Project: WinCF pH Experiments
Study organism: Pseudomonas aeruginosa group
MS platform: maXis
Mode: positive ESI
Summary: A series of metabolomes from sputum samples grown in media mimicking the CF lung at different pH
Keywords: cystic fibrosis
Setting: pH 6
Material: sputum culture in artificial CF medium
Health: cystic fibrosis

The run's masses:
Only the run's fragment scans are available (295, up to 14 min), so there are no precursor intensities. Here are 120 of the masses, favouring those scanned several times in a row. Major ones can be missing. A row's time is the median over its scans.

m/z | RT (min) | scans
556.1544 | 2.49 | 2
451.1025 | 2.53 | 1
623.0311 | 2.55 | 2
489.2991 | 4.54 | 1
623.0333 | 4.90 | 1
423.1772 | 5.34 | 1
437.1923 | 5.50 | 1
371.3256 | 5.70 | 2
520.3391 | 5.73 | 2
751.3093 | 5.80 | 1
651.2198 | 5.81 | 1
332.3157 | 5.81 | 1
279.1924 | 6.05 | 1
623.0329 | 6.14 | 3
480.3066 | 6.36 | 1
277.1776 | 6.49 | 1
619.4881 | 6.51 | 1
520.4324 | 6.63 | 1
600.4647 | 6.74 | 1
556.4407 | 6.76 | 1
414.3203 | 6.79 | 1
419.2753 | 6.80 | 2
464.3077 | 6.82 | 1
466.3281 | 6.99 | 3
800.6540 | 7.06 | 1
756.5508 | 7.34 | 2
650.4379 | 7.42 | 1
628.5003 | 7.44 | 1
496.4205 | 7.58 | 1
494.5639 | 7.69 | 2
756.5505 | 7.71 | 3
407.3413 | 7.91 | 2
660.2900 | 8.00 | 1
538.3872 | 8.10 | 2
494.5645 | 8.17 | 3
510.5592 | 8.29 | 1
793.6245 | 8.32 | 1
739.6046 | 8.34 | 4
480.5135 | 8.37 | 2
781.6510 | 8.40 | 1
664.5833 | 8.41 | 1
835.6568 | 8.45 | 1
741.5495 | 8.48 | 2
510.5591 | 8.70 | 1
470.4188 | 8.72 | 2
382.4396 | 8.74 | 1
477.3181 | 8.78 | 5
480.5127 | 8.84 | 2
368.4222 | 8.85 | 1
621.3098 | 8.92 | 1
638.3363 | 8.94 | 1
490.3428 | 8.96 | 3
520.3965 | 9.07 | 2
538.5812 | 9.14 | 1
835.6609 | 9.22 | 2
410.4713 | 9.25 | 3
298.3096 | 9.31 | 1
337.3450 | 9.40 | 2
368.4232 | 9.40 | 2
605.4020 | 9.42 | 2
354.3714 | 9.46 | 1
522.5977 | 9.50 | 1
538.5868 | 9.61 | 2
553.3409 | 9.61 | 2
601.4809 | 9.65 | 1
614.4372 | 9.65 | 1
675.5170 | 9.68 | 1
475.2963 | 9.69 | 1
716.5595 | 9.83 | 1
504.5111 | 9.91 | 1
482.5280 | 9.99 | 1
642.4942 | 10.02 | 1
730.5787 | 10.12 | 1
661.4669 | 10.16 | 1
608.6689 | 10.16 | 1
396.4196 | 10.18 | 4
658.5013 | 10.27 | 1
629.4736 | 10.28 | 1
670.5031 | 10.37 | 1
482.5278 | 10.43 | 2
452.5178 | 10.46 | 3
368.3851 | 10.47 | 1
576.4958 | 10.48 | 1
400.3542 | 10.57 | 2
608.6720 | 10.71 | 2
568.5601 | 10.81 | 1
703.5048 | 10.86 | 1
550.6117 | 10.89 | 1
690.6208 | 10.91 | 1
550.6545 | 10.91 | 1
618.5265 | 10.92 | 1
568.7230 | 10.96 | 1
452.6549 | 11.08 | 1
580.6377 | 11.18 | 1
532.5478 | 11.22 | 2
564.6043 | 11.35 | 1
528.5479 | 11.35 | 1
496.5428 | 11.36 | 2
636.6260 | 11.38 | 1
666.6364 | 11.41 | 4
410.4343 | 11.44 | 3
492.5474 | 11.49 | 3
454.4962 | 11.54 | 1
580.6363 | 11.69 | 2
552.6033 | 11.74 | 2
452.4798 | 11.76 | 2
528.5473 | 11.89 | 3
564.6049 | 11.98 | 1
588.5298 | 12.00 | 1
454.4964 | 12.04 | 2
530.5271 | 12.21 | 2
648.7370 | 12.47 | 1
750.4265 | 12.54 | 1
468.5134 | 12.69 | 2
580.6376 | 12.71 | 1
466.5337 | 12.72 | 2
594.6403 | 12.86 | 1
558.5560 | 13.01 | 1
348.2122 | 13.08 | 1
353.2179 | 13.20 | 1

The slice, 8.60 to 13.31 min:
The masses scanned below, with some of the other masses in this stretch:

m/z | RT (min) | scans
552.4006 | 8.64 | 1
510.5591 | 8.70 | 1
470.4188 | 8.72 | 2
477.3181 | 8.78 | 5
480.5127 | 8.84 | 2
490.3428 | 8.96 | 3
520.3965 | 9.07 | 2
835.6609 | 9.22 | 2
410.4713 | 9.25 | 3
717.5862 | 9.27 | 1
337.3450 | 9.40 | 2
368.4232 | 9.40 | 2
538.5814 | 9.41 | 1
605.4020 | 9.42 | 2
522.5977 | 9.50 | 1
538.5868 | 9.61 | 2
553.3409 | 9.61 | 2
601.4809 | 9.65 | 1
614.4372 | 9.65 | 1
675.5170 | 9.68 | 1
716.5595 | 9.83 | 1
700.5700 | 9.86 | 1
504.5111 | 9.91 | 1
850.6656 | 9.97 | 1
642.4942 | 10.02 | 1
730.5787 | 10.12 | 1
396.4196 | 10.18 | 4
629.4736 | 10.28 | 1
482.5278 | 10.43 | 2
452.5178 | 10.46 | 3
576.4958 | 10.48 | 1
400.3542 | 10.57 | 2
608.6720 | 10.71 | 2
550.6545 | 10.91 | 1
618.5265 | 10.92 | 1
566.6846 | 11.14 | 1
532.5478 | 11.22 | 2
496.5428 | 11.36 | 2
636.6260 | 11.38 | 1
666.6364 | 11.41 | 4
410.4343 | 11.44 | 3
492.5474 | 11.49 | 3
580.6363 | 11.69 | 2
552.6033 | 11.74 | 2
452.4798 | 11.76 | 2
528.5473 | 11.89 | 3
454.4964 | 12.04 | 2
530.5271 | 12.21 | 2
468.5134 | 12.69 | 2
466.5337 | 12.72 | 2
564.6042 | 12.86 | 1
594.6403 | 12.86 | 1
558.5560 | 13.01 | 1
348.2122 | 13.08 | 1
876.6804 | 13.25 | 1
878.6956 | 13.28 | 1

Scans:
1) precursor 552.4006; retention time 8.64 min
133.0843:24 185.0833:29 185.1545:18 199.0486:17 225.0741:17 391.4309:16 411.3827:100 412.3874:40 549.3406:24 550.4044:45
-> LPE 23:0, C28H58NO7P, [M+H]+; lysophosphatidylethanolamine by its class-specific fragments.
Assigned peaks:
  411.3827 C26H51O3+
  185.1545 C11H21O2+
  185.0833 C12H11NO+•

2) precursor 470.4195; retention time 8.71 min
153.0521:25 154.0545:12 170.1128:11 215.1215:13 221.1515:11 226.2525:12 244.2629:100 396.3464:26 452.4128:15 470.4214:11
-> Ion formula probably C28H56NO4+. Confidence 0.84.
Assigned peaks:
  470.4214 C28H56NO4+ precursor
  396.3464 C24H46NO3+ (loss of C4H10O)
  244.2629 C15H34NO+
  226.2525 C15H32N+

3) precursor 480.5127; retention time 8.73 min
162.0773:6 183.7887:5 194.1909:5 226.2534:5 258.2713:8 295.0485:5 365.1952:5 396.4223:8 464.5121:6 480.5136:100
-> Ion formula probably C32H66NO+. This scan alone may not settle the call.

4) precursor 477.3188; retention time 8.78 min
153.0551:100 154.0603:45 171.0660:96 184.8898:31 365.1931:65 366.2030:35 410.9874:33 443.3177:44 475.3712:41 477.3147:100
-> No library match. Formula: undetermined. Small ions: 153.0551 C8H9O3+.

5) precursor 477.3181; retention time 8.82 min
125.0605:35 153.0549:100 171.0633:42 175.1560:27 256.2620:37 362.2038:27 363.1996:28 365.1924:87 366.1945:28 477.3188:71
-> Ion formula probably C28H45O6+. This scan alone may not settle the call. Some main peaks are unassigned, so the spectrum may be mixed.

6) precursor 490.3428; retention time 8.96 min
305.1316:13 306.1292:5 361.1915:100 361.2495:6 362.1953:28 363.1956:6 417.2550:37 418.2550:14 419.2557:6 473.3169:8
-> Ion formula probably C29H49NO3P+. Confidence 0.52.
Ranked candidates for C29H45O3P [M+NH4]+:
  CC(C)(C)c1ccc(OP(C)(=O)Oc2ccc(C(C)(C)C)cc2C(C)(C)C)c(C(C)(C)C)c1 (0.24)
  bis(2,4-ditert-butylphenyl) methyl phosphite, COP(Oc1ccc(C(C)(C)C)cc1C(C)(C)C)Oc1ccc(C(C)(C)C)cc1C(C)(C)C (0.07)
  none of these (0.69)
Assigned peaks:
  473.3169 C29H46O3P+ (loss of NH3)
  417.2550 C25H38O3P+ (loss of C4H11N)
  361.1915 C21H30O3P+
  305.1316 C17H22O3P+

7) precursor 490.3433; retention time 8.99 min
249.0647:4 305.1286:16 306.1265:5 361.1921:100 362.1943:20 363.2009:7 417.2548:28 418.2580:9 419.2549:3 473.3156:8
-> Ion formula probably C29H49NO3P+. Confidence 0.52.
Ranked candidates for C29H45O3P [M+NH4]+:
  CC(C)(C)c1ccc(OP(C)(=O)Oc2ccc(C(C)(C)C)cc2C(C)(C)C)c(C(C)(C)C)c1 (0.24)
  bis(2,4-ditert-butylphenyl) methyl phosphite, COP(Oc1ccc(C(C)(C)C)cc1C(C)(C)C)Oc1ccc(C(C)(C)C)cc1C(C)(C)C (0.07)
  none of these (0.69)
Assigned peaks:
  473.3156 C29H46O3P+ (loss of NH3)
  417.2548 C25H38O3P+ (loss of C4H11N)
  361.1921 C21H30O3P+
  306.1265 C16H21NO3P+
  305.1286 C17H22O3P+

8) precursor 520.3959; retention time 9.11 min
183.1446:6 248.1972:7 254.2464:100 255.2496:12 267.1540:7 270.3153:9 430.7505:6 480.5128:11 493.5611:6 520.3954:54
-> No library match. Formula candidates: C26H54N3O7+, score 0.09.

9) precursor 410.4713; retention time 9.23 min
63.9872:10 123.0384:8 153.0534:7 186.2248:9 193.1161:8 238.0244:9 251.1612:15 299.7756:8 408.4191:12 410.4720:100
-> Ion formula probably C28H60N+.

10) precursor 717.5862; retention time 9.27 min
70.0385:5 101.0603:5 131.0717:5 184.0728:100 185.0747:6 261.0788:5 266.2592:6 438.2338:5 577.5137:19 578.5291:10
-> SM 35:1;O2, C40H81N2O6P, [M+H]+; sphingomyelin by its class-specific fragments.
Assigned peaks:
  184.0728 C5H15NO4P+
  101.0603 C5H9O2+

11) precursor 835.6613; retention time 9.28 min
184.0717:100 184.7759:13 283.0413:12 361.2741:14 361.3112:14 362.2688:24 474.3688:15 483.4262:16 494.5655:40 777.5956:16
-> Ion formula probably C47H93N2NaO6P+. Another ion of the same compound would help confirm this. Confidence 0.55.
Assigned peaks:
  494.5655 C34H72N+
  483.4262 C30H56N2NaO+
  362.2688 C22H36NO3+
  361.3112 C24H41O2+

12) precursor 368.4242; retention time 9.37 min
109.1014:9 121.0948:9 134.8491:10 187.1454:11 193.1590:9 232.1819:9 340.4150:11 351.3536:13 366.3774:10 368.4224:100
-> Ion formula probably C25H54N+. This scan alone may not settle the call.

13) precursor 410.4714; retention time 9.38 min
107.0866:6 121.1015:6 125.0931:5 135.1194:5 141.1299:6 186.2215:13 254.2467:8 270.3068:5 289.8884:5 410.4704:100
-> Ion formula probably C28H60N+.

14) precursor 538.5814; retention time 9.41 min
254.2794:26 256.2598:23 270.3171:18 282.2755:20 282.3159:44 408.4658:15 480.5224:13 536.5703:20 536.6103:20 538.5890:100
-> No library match. Formula: undetermined.

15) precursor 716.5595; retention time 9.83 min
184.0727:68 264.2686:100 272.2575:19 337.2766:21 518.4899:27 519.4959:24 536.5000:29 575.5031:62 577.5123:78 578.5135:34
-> ether phosphatidylcholine; PC O-32:2; C40H78NO7P; [M+H]+. Only the total of carbons and double bonds is known.
Assigned peaks:
  575.5031 C37H67O4+
  536.5000 C34H66NO3+
  518.4899 C34H64NO2+
  337.2766 C24H35N+•
  272.2575 C16H34NO2+
  264.2686 C18H34N+
  184.0727 C5H15NO4P+

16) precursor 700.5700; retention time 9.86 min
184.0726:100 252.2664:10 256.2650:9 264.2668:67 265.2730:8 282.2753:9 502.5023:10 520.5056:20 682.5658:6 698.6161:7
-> Level 3: HexCer 18:1;O2/16:0 | C40H77NO8 | [M+H]+. Double-bond positions are not determined.
Assigned peaks:
  520.5056 C34H66NO2+
  264.2668 C18H34N+

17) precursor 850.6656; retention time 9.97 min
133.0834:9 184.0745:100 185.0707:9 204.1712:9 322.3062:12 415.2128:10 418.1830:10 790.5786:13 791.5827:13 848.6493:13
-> Ion formula probably C50H93NO7P+. Confidence 0.57.

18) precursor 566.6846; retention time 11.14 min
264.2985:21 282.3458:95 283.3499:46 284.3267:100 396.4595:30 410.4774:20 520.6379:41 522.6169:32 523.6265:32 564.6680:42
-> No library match. Formula: undetermined.

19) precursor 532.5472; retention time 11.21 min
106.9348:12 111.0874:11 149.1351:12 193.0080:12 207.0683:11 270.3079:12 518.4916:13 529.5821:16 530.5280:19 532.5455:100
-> Ion formula probably C36H70NO+. This scan alone may not settle the call.

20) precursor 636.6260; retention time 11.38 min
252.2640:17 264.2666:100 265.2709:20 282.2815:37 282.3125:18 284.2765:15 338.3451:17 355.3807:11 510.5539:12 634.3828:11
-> Lipid: Cer 18:1;O2/23:0 (C41H81NO3, [M+H]+). Double-bond positions are not determined.
Assigned peaks:
  264.2666 C18H34N+

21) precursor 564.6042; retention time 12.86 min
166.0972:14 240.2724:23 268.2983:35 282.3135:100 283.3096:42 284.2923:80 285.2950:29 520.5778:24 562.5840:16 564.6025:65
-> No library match. Formula: undetermined.

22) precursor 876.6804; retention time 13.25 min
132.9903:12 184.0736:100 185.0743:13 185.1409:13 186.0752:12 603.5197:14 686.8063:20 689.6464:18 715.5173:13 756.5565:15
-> ether phosphatidylcholine; PC O-44:6; C52H94NO7P; [M+H]+.
Assigned peaks:
  184.0736 C5H15NO4P+

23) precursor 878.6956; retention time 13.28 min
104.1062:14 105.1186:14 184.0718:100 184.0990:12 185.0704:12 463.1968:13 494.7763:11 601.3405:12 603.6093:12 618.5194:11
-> Ion formula probably C50H98NNaO7P+. Another ion of the same compound would help confirm this. Confidence 0.72.
Assigned peaks:
  618.5194 C35H73NO5P+
  603.6093 C41H79O2+
  104.1062 C5H14NO+

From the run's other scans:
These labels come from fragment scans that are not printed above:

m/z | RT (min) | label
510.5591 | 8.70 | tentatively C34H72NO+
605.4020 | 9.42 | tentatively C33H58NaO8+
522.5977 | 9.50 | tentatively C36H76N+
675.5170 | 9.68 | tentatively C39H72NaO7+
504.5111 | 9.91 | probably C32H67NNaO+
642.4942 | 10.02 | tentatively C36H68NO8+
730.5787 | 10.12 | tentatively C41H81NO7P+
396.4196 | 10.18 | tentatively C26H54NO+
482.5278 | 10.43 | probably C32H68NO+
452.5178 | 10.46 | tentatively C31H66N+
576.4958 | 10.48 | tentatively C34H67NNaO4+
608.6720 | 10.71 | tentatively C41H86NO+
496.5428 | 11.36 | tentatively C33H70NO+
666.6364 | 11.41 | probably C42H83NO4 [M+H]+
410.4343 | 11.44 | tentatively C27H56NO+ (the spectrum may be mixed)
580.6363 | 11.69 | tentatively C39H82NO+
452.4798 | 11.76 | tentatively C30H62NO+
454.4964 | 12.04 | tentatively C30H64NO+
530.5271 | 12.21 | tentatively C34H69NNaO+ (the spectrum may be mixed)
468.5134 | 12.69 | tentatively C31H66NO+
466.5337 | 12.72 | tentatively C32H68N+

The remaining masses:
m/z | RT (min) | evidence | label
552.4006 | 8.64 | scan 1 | LPE 23:0, C28H58NO7P [M+H]+
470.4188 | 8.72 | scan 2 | tentatively C28H56NO4+
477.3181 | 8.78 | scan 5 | tentatively C28H45O6+ (the spectrum may be mixed)
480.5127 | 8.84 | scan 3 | tentatively C32H66NO+
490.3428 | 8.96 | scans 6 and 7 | tentatively C29H49NO3P+
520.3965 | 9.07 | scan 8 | unknown
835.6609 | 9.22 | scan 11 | tentatively C47H93N2NaO6P+
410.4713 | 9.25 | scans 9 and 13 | tentatively C28H60N+
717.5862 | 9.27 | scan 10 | SM 35:1;O2, C40H81N2O6P [M+H]+
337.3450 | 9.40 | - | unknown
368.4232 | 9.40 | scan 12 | tentatively C25H54N+
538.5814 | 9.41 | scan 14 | unknown
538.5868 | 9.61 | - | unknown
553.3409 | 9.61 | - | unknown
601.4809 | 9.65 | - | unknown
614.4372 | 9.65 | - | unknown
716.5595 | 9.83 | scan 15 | PC O-32:2, C40H78NO7P [M+H]+
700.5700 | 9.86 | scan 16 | HexCer 18:1;O2/16:0, C40H77NO8 [M+H]+
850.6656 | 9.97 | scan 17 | tentatively C50H93NO7P+
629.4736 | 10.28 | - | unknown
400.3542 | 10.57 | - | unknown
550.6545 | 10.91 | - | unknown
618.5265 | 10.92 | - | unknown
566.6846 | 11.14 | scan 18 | unknown
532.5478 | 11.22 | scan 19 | tentatively C36H70NO+
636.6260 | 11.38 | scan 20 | Cer 18:1;O2/23:0, C41H81NO3 [M+H]+
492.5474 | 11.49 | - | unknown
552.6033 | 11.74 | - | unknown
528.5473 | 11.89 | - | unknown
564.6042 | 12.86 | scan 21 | unknown
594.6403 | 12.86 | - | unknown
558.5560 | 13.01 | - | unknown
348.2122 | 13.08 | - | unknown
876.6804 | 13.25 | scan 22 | PC O-44:6, C52H94NO7P [M+H]+
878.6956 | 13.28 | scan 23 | tentatively C50H98NNaO7P+